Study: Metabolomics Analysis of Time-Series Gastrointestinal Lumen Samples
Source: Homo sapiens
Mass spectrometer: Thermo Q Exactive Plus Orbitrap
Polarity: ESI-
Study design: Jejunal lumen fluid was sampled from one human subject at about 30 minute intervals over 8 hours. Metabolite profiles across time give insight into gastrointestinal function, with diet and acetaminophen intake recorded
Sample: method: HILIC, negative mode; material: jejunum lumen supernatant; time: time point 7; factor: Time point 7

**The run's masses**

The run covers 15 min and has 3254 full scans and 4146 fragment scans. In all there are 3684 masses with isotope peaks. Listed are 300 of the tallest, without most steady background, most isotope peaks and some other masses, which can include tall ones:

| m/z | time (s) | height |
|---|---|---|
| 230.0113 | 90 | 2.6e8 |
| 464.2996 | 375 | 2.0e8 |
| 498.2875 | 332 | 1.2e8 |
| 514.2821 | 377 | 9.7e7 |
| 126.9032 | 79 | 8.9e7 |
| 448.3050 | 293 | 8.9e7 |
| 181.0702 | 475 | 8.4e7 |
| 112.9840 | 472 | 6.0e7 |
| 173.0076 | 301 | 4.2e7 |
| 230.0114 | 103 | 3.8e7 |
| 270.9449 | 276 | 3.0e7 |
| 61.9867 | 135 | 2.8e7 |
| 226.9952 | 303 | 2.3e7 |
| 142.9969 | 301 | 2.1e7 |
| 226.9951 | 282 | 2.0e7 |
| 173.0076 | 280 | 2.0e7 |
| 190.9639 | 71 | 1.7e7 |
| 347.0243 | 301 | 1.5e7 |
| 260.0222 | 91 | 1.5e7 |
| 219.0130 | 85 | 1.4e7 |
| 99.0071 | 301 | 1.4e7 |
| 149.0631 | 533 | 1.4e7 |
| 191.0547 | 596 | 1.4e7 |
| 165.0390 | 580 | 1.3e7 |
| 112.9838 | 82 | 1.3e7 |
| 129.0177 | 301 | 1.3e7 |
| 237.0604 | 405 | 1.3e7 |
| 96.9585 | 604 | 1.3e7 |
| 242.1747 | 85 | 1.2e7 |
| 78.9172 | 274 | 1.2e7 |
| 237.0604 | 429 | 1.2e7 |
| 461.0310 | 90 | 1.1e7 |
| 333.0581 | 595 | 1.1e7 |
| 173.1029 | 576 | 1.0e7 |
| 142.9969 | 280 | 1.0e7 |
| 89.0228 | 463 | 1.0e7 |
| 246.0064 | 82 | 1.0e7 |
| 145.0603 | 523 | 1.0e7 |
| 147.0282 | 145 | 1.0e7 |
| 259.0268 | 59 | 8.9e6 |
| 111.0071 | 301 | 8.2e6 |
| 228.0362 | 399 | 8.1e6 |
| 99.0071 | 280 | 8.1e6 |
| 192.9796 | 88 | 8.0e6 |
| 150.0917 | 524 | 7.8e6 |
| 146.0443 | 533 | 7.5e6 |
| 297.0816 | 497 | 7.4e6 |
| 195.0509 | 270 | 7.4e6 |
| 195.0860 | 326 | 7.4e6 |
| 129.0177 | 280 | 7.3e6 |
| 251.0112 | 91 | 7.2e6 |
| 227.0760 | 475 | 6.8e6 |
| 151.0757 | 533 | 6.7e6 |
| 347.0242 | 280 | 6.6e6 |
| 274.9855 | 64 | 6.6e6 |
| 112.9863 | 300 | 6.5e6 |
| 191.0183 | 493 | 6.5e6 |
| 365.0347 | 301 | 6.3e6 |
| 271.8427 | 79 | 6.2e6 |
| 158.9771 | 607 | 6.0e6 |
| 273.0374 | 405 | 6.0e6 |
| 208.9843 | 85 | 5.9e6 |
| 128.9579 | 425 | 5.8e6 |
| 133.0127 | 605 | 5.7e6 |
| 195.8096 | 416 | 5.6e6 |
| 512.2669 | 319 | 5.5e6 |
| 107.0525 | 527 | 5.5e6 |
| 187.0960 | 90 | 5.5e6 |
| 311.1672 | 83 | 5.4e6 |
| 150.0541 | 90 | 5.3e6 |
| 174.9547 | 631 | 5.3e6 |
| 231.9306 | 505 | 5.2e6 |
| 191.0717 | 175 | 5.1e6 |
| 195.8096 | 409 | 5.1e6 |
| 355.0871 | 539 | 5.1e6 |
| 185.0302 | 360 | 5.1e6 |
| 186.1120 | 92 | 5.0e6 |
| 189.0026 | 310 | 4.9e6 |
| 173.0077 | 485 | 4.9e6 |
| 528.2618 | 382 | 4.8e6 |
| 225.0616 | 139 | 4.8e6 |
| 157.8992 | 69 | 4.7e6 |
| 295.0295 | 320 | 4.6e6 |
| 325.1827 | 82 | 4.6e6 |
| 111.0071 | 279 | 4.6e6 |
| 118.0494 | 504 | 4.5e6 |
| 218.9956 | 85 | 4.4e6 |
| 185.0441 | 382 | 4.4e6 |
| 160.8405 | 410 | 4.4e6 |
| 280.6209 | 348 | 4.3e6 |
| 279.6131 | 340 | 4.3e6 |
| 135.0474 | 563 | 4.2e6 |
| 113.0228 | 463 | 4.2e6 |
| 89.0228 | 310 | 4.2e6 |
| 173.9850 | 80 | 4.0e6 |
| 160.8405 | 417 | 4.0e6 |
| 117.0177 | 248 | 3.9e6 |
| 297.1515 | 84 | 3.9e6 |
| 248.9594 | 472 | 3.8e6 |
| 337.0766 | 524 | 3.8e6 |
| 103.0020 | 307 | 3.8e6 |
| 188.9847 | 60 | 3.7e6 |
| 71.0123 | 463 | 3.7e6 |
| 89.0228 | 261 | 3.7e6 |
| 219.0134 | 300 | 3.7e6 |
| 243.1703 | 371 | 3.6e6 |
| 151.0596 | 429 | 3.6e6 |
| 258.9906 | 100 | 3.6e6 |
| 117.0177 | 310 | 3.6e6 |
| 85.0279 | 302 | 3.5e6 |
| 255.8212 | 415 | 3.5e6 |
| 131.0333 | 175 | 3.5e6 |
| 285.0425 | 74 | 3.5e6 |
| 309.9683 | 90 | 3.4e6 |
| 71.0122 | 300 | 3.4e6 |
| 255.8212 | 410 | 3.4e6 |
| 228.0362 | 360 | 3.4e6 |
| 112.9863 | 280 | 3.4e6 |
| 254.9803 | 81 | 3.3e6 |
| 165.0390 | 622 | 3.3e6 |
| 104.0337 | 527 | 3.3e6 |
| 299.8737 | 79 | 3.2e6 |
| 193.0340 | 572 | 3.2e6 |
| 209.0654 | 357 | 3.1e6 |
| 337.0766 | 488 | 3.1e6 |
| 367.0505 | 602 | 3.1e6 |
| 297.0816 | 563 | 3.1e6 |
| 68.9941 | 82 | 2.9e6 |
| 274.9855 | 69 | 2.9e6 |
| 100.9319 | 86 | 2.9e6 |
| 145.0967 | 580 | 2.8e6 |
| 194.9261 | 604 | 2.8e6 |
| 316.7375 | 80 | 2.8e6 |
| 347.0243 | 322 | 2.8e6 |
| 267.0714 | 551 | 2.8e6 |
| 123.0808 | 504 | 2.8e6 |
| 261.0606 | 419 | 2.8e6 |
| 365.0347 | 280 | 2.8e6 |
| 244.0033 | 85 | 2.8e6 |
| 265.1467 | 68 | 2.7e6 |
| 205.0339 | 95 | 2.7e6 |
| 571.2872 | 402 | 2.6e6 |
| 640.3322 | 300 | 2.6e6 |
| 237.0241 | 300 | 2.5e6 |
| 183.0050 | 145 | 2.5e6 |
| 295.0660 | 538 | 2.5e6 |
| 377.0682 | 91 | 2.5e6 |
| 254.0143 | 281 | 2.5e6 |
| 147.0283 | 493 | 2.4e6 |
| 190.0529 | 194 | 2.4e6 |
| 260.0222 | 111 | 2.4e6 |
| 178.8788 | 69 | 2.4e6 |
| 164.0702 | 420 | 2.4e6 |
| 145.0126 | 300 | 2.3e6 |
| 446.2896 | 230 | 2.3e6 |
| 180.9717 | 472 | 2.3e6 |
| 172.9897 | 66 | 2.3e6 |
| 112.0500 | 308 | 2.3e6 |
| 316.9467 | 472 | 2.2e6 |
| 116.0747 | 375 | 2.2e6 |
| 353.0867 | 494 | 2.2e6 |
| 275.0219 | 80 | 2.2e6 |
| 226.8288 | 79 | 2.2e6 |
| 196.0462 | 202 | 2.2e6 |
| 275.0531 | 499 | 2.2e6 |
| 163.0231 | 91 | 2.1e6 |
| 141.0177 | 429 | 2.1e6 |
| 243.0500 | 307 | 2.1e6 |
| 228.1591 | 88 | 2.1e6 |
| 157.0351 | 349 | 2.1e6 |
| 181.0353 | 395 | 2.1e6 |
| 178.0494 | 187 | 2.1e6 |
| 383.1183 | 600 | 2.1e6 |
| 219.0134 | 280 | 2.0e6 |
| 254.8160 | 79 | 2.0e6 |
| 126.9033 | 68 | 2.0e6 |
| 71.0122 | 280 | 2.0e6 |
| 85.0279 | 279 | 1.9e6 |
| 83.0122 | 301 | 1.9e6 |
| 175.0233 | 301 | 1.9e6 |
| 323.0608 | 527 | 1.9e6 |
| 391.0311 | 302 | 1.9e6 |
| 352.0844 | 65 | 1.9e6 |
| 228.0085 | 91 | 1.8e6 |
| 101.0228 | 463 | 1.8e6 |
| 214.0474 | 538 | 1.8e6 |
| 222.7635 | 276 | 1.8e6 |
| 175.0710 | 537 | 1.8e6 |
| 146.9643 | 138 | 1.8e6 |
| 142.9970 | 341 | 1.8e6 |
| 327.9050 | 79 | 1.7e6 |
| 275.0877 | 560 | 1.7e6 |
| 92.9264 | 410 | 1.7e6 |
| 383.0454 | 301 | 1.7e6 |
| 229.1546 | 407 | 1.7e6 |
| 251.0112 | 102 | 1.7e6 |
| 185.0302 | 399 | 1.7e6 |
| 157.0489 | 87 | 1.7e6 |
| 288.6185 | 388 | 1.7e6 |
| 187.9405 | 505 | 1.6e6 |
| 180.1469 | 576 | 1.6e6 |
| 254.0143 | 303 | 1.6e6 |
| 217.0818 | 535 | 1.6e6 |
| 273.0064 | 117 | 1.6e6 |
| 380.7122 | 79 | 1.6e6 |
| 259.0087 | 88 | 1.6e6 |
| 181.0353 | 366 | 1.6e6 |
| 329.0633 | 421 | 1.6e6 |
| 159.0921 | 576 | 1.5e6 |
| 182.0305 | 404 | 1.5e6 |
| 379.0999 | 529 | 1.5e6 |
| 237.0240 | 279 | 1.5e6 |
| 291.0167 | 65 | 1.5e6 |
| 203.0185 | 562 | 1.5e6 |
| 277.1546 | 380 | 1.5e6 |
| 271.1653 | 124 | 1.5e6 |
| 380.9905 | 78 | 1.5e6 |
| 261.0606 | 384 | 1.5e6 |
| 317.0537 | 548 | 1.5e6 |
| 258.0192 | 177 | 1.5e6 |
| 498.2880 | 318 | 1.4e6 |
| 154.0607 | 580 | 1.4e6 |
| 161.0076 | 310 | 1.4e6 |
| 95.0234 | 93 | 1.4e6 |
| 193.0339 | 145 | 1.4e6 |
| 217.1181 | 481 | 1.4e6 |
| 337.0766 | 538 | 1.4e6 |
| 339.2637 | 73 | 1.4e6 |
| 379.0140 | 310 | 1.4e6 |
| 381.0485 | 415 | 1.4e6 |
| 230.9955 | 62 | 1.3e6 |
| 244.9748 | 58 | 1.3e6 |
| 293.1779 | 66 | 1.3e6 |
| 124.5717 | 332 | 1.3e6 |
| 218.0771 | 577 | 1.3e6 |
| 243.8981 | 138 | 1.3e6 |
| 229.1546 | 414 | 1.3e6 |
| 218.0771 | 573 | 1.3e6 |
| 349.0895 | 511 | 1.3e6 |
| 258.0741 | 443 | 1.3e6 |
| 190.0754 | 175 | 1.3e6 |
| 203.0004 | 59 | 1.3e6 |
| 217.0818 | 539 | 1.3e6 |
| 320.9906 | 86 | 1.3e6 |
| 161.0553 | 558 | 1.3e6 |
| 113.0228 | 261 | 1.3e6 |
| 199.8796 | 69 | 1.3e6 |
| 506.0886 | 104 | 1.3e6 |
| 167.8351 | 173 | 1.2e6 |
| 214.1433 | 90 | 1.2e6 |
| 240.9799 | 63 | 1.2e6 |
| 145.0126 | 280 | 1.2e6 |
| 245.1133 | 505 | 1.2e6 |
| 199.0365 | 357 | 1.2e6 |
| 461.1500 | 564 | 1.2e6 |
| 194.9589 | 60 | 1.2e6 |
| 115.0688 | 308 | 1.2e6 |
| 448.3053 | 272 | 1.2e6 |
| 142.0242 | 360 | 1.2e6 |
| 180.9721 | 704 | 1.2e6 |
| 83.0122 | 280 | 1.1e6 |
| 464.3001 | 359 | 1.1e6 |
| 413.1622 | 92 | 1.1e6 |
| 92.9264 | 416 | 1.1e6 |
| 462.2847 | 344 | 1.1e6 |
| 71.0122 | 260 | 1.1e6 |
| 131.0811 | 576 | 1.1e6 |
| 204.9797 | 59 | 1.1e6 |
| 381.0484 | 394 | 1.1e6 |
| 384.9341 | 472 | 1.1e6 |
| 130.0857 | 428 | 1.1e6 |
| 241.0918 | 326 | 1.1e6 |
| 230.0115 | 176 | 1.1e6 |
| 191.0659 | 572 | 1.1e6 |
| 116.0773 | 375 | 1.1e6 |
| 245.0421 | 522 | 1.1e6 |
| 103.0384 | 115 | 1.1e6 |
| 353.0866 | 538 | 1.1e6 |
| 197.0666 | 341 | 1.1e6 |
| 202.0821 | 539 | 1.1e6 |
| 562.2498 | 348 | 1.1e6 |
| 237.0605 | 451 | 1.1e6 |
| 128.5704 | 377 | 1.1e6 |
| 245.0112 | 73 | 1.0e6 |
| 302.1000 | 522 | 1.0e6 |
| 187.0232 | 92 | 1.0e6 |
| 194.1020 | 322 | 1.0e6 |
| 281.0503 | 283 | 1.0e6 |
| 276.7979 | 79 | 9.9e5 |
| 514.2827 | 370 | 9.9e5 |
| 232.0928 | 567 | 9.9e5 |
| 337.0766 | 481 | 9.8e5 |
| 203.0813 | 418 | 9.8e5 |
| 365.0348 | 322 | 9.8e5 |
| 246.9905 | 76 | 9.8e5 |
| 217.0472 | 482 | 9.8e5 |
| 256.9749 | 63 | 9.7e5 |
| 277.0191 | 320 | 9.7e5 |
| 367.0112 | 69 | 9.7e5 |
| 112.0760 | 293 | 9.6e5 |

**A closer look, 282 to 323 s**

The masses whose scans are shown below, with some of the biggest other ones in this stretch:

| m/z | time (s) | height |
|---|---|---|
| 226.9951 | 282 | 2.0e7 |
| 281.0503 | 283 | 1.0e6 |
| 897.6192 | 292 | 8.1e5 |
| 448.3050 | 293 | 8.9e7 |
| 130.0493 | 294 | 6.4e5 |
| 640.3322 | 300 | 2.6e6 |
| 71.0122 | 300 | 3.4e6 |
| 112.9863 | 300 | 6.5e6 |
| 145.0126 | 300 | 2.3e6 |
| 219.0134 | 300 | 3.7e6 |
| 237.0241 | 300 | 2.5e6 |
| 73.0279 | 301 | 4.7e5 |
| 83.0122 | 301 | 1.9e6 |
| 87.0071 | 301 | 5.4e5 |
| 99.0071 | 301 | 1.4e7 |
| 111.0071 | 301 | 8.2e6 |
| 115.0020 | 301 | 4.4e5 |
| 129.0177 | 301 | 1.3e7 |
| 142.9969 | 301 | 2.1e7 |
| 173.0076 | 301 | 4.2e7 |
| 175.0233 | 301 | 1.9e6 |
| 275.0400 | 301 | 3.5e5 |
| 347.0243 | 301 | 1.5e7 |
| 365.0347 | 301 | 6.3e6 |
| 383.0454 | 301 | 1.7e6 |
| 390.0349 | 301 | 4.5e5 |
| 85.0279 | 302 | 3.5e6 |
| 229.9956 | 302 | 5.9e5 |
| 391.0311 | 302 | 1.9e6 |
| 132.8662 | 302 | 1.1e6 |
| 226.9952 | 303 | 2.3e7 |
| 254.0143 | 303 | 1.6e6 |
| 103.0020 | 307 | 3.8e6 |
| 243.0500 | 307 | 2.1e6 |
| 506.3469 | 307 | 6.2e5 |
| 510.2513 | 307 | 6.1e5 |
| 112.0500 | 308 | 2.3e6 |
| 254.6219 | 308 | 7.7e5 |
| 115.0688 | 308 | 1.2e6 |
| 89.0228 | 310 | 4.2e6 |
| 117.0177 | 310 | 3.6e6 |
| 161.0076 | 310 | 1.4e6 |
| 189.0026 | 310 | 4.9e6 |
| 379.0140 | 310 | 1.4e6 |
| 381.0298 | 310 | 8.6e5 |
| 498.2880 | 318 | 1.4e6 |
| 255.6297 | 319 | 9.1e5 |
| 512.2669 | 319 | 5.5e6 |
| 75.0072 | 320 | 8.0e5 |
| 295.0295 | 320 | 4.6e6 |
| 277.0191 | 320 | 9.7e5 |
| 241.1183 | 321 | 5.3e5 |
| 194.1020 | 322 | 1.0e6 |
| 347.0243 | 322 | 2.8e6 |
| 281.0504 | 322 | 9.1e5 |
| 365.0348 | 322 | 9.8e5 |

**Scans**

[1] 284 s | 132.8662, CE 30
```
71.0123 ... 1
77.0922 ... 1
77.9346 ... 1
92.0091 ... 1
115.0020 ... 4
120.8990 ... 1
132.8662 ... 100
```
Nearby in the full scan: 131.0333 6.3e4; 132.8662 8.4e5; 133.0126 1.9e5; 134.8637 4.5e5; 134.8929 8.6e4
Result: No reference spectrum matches. No formula scored well.

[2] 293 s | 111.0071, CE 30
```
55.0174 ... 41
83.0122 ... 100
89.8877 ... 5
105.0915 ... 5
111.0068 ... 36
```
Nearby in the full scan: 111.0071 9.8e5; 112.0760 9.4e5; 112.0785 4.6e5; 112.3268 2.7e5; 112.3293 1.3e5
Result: Likely formula C5H4O3 ([M-H]-, ion C5H3O3-).
Chance of each structure for C5H4O3 [M-H]-: 3-hydroxy-2H-pyran-2-one, O=c1occcc1O, p=17%; 3-Hydroxy-4H-pyran-4-one, O=c1ccocc1O, p=5%; none of these, p=78%
Peak formulas, by exact mass: 111.0068: C5H3O3- (precursor); 83.0122: C4H3O2- (loss of CO); 55.0174: C3H3O- (loss of C2O2)

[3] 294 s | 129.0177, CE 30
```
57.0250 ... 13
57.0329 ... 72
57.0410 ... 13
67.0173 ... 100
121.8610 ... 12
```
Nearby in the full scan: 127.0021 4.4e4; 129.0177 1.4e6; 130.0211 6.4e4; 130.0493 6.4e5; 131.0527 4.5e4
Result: Ion formula probably C5H5O4-.
Peak formulas, by exact mass: 67.0173: C4H3O- (loss of CH2O3); 57.0329: C3H5O- (loss of C2O3)

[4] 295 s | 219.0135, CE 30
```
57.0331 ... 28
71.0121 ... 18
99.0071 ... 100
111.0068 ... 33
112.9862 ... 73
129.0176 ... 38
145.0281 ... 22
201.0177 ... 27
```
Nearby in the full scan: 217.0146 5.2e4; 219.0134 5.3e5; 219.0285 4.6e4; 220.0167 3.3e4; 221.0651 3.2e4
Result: Ion formula probably C7H7O8-.
Peak formulas, by exact mass: 129.0176: C5H5O4- (loss of C2H2O4); 112.9862: C4HO4-; 111.0068: C5H3O3-; 99.0071: C4H3O3-; 71.0121: C3H3O2-; 57.0331: C3H5O-

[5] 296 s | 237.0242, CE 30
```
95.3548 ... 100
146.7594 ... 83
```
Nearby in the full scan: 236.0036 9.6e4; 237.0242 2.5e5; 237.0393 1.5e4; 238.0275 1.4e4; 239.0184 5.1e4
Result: The ion is C7H9O9-. This ion alone may not settle the call. Much of the strong signal is not assigned to this ion.

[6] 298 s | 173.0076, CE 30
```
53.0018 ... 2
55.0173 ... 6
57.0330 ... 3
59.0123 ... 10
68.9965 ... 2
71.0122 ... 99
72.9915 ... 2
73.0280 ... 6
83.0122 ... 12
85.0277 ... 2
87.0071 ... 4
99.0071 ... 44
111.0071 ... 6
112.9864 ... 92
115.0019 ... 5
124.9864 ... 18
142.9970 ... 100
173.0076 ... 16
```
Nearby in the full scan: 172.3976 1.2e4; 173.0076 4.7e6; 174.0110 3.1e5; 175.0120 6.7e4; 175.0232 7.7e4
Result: Comes out with scan 4, and together they fit one molecule, C6H6O6, as [M+HCOO]- there and [M-H]- here. Neutral formula C6H6O6 ([M-H]-); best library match Dehydroascorbic acid, SMILES O=C1OC(C(O)CO)C(=O)C1=O.
Peak formulas, by exact mass: 173.0076: C6H5O6- (precursor); 142.9970: C5H3O5- (loss of CH2O); 115.0019: C4H3O4- (loss of C2H2O2); 112.9864: C4HO4- (*C1OC(=O)C(=O)C1=O); 111.0071: C5H3O3- (loss of CH2O3); 99.0071: C4H3O3- (loss of C2H2O3); 87.0071: C3H3O3- (loss of C3H2O3); 85.0277: C4H5O2- (loss of C2O4); 83.0122: C4H3O2- (loss of C2H2O4); 73.0280: C3H5O2- (loss of C3O4); 72.9915: C2HO3-; 71.0122: C3H3O2-; 68.9965: C3HO2-; 59.0123: C2H3O2- acetate or sugar cross-ring ion; 57.0330: C3H5O-; 55.0173: C3H3O-; 53.0018: C3HO-

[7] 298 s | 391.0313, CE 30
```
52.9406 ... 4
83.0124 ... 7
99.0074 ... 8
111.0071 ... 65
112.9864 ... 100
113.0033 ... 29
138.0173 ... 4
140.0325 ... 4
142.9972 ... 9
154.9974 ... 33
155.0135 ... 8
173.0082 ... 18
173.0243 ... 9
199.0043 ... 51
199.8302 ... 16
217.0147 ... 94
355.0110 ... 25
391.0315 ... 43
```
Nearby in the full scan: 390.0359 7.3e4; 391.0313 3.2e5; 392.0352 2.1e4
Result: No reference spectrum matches. No formula scored well. Losses from the precursor: 2 H2O to 355.0110. Low-mass fragments fit 142.9972 C5H3O5-.

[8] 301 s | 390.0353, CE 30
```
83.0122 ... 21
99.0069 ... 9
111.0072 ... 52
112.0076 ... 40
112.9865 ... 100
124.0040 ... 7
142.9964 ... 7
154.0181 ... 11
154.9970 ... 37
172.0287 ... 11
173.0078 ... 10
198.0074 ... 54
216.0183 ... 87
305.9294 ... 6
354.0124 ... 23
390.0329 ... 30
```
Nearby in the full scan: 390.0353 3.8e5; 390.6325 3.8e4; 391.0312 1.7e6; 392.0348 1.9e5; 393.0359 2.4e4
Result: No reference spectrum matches. Formula candidates: C18H13ClNO7- 0.20; C17H13NO8P- 0.12. Losses from the precursor: 2 H2O to 354.0124. Low-mass fragments fit 142.9964 C5H3O5-.

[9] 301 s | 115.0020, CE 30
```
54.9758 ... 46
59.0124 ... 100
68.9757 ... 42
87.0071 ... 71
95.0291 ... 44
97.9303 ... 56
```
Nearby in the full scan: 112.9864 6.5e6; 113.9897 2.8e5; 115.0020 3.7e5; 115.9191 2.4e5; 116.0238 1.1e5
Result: Ion formula probably C4H3O4-. This ion alone may not settle the call.

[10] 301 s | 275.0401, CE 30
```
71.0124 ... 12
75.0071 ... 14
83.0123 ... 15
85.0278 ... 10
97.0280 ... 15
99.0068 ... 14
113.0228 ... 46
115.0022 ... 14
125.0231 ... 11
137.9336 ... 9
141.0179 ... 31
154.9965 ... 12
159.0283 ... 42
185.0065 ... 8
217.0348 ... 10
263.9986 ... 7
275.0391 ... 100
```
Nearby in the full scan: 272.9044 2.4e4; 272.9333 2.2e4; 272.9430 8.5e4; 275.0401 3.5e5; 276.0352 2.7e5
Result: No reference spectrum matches. Formula candidates: C10H11O9- 0.79; C11H15O4S2- 0.10. If right, neutral C10H12O9, [M-H]-. Under C10H11O9-: assigned product ions: 217.0348 C8H9O7-, 185.0065 C7H5O6-, 159.0283 C6H7O5-, 141.0179 C6H5O4-, 125.0231 C6H5O3-, 115.0022 C4H3O4-, 113.0228 C5H5O3-, 99.0068 C4H3O3-, 97.0280 C5H5O2-, 85.0278 C4H5O2-, 83.0123 C4H3O2-, 75.0071 C2H3O3-, 71.0124 C3H3O2-. Losses from the precursor: C6H8O6 to 99.0068.

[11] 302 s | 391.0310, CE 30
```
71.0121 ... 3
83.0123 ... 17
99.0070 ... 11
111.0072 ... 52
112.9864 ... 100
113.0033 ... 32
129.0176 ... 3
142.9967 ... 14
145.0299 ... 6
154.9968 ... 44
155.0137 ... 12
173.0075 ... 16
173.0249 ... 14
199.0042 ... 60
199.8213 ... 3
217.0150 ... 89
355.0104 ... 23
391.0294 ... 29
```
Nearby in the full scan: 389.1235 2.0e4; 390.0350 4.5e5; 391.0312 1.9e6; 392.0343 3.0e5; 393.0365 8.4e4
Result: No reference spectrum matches. Formula candidates: C17H12ClN2O7- 0.08. Losses from the precursor: 2 H2O to 355.0104. Low-mass fragments fit 142.9967 C5H3O5-.

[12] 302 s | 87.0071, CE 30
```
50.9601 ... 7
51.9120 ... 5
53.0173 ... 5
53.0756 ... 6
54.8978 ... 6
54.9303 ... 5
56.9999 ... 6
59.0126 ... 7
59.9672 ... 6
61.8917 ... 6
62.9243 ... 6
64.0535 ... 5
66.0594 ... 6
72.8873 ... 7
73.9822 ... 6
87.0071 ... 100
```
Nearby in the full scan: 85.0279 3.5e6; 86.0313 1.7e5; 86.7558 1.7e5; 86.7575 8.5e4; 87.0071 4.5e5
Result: Likely inorganic or metal-containing ion.

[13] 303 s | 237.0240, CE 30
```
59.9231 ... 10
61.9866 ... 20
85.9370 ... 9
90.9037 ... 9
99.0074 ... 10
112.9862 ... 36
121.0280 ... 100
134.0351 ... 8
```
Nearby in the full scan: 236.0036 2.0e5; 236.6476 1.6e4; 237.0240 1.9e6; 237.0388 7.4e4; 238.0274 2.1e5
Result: The ion is C7H9O9-. This ion alone may not settle the call. Much of the strong signal is not assigned to this ion.

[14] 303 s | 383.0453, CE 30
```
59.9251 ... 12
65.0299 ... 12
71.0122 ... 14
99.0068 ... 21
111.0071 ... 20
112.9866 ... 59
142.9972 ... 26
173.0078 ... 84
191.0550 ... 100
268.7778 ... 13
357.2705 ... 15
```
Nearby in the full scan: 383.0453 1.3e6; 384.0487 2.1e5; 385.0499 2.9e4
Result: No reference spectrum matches. Formula candidates: C12H15O14- 0.51; C13H11N4O10- 0.22. If right, neutral C12H16O14, [M-H]-. Under C12H15O14-: fragments: 191.0550 C7H11O6-, 173.0078 C6H5O6-, 142.9972 C5H3O5-, 112.9866 C4HO4-, 111.0071 C5H3O3-, 99.0068 C4H3O3-, 71.0122 C3H3O2-.

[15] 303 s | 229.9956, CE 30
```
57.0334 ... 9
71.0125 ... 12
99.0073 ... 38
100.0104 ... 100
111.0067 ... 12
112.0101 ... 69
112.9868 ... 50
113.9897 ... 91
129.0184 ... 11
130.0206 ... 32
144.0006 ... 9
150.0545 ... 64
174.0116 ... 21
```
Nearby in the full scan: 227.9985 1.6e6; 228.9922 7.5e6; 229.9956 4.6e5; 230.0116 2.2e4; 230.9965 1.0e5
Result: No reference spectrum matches. No formula scored well. Low-mass fragments fit 71.0125 C3H3O2-.

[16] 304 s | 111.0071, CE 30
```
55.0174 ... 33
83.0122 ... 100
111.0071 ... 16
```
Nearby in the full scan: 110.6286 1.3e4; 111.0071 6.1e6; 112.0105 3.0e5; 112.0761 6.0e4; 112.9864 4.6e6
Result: Likely formula C5H4O3 ([M-H]-, ion C5H3O3-). This scan alone may not settle the call.
Peak formulas, by exact mass: 111.0071: C5H3O3- (precursor); 83.0122: C4H3O2- (loss of CO); 55.0174: C3H3O- (loss of C2O2)

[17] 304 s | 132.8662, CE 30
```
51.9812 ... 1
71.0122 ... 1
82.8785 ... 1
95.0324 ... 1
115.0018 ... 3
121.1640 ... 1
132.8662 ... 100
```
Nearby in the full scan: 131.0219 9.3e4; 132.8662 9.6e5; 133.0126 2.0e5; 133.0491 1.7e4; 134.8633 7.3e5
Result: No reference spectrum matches. No formula scored well.

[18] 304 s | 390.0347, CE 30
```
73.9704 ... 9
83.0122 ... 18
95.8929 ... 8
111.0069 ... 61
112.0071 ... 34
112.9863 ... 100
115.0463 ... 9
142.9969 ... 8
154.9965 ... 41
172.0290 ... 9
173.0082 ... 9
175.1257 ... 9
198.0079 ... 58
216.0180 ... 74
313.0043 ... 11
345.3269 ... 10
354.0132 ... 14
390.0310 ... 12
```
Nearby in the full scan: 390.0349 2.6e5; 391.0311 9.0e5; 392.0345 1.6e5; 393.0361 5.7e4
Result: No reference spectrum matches. No formula scored well. Losses from the precursor: 2 H2O to 354.0132. Low-mass fragments fit 142.9969 C5H3O5-.

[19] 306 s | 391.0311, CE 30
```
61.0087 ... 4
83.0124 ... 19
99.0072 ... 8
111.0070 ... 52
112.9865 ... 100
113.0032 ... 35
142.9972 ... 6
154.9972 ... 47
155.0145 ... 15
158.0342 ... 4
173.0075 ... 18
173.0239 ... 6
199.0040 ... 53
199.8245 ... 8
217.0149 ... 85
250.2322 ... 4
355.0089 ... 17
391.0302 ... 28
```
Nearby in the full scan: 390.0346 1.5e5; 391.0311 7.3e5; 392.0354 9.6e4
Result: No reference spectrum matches. No formula scored well. Losses from the precursor: 2 H2O to 355.0089. Low-mass fragments fit 142.9972 C5H3O5-.

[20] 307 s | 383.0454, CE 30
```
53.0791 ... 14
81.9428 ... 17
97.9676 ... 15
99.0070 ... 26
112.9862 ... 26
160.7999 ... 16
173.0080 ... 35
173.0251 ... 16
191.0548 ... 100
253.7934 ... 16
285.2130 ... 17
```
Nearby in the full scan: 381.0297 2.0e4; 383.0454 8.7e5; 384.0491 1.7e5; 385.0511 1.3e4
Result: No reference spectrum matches. Formula candidates: C16H15O9S- 0.19.

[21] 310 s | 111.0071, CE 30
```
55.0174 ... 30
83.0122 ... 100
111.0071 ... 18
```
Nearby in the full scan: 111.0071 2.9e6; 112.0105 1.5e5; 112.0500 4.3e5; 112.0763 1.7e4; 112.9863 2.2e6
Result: Likely formula C5H4O3 ([M-H]-, ion C5H3O3-). This scan alone may not settle the call.
Chance of each structure for C5H4O3 [M-H]-: 3-hydroxy-2H-pyran-2-one, O=c1occcc1O, p=14%; 3-Hydroxy-4H-pyran-4-one, O=c1ccocc1O, p=6%; none of these, p=80%
Peak formulas, by exact mass: 111.0071: C5H3O3- (precursor); 83.0122: C4H3O2- (loss of CO); 55.0174: C3H3O- (loss of C2O2)

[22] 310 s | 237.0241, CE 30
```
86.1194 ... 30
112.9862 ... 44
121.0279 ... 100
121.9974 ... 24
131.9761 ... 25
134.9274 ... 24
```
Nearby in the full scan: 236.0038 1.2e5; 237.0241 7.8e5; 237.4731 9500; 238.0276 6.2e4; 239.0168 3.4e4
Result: The ion is C7H9O9-. This ion alone may not settle the call. Much of the strong signal is not assigned to this ion.

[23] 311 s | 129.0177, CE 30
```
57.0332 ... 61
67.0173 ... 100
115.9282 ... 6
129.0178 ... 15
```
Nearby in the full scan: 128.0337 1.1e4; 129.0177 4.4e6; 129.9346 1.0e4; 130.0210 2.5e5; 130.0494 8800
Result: The ion is C5H5O4-. This scan alone may not settle the call.
Peak formulas, by exact mass: 129.0178: C5H5O4- (precursor); 67.0173: C4H3O- (loss of CH2O3); 57.0332: C3H5O- (loss of C2O3)

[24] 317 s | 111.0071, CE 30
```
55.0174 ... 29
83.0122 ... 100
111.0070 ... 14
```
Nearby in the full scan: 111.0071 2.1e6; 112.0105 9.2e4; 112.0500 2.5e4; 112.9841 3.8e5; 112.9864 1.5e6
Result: Likely formula C5H4O3 ([M-H]-, ion C5H3O3-). This scan alone may not settle the call.
Chance of each structure for C5H4O3 [M-H]-: 3-hydroxy-2H-pyran-2-one, O=c1occcc1O, p=14%; 3-Hydroxy-4H-pyran-4-one, O=c1ccocc1O, p=6%; none of these, p=80%
Peak formulas, by exact mass: 111.0070: C5H3O3- (precursor); 83.0122: C4H3O2- (loss of CO); 55.0174: C3H3O- (loss of C2O2)

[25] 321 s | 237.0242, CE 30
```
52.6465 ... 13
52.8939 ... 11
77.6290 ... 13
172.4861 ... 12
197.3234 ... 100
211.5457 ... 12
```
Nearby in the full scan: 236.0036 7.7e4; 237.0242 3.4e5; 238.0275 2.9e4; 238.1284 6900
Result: The ion is C7H9O9-. This ion alone may not settle the call. Much of the strong signal is not assigned to this ion.

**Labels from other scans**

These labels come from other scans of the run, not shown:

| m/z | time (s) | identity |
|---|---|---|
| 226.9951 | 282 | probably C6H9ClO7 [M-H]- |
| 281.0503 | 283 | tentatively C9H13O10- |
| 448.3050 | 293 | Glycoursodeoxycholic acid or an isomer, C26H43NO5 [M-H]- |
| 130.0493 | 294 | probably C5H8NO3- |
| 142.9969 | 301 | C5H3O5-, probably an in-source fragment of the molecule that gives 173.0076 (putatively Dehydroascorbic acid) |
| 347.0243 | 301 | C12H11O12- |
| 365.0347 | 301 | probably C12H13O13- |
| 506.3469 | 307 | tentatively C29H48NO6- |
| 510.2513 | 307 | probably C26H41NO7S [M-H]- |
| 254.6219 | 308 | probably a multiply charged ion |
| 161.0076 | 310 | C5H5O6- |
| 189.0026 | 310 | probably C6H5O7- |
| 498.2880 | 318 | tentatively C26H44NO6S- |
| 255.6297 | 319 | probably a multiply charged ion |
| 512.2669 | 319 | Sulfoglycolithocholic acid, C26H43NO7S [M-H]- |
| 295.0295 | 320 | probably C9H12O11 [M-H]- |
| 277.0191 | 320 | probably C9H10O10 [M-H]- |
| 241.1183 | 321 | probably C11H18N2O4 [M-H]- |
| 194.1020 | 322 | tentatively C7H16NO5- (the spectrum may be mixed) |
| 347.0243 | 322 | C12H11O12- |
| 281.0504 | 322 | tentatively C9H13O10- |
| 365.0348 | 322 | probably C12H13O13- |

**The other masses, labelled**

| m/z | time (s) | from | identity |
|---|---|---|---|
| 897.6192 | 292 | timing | probably [2M-H]- of the molecule that gives 448.3050 (Glycoursodeoxycholic acid or an isomer) |
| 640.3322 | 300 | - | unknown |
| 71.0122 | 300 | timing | probably an in-source fragment of the molecule that gives 173.0076 (putatively Dehydroascorbic acid) |
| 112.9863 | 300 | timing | probably an in-source fragment of the molecule that gives 173.0076 (putatively Dehydroascorbic acid) |
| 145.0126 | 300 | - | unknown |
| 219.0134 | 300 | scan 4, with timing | probably [M+HCOO]- of the molecule that gives 173.0076 (putatively Dehydroascorbic acid) |
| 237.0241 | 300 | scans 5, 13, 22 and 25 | probably C7H9O9- (the spectrum may be mixed), which with 226.9952 and 254.0143 fits [M+HCOO]- of C6H8O7 |
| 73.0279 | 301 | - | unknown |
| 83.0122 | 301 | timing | probably an in-source fragment of the molecule that gives 173.0076 (putatively Dehydroascorbic acid) |
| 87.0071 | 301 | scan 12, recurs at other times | probably an inorganic or metal-containing ion (perhaps background, or a peak's tail) |
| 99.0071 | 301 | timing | probably an in-source fragment of the molecule that gives 173.0076 (putatively Dehydroascorbic acid) |
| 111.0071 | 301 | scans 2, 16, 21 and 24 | probably C5H4O3 [M-H]- |
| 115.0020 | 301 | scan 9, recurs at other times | tentatively C4H3O4- (perhaps background, or a peak's tail) |
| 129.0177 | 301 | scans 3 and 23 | tentatively C5H5O4- |
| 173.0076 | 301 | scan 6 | putatively Dehydroascorbic acid, C6H6O6 [M-H]- |
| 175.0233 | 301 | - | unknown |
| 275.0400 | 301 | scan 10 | unknown |
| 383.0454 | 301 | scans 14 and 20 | unknown |
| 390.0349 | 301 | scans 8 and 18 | unknown |
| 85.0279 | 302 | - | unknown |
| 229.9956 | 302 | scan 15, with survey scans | probably an isotope peak of 226.9952 |
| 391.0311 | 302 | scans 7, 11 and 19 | unknown |
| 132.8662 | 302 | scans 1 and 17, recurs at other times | unknown (perhaps background, or a peak's tail) |
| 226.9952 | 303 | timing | probably [M+Cl]- of the molecule that gives 237.0241 (C6H8O7) |
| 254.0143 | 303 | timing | probably [M+NO3]- of the molecule that gives 237.0241 (C6H8O7) |
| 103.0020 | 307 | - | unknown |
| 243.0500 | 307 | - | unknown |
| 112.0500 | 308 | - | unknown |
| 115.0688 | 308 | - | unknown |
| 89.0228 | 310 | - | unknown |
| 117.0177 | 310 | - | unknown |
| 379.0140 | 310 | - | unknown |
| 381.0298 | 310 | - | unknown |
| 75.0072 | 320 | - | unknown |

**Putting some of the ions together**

- At 293 s, 2 masses probably come from one molecule, Glycoursodeoxycholic acid or an isomer (C26H43NO5): 448.3050 [M-H]- and 897.6192 [2M-H]-.
- At 300 s, 3 masses probably come from one molecule, C6H8O7: 237.0241 [M+HCOO]-, 226.9952 [M+Cl]- and 254.0143 [M+NO3]-.
- At 301 s, 7 masses probably come from one molecule, putatively Dehydroascorbic acid (C6H6O6): 173.0076 [M-H]-, 219.0134 [M+HCOO]-, 71.0122 fragment, 83.0122 fragment, 99.0071 fragment, 112.9863 fragment and 142.9969 fragment.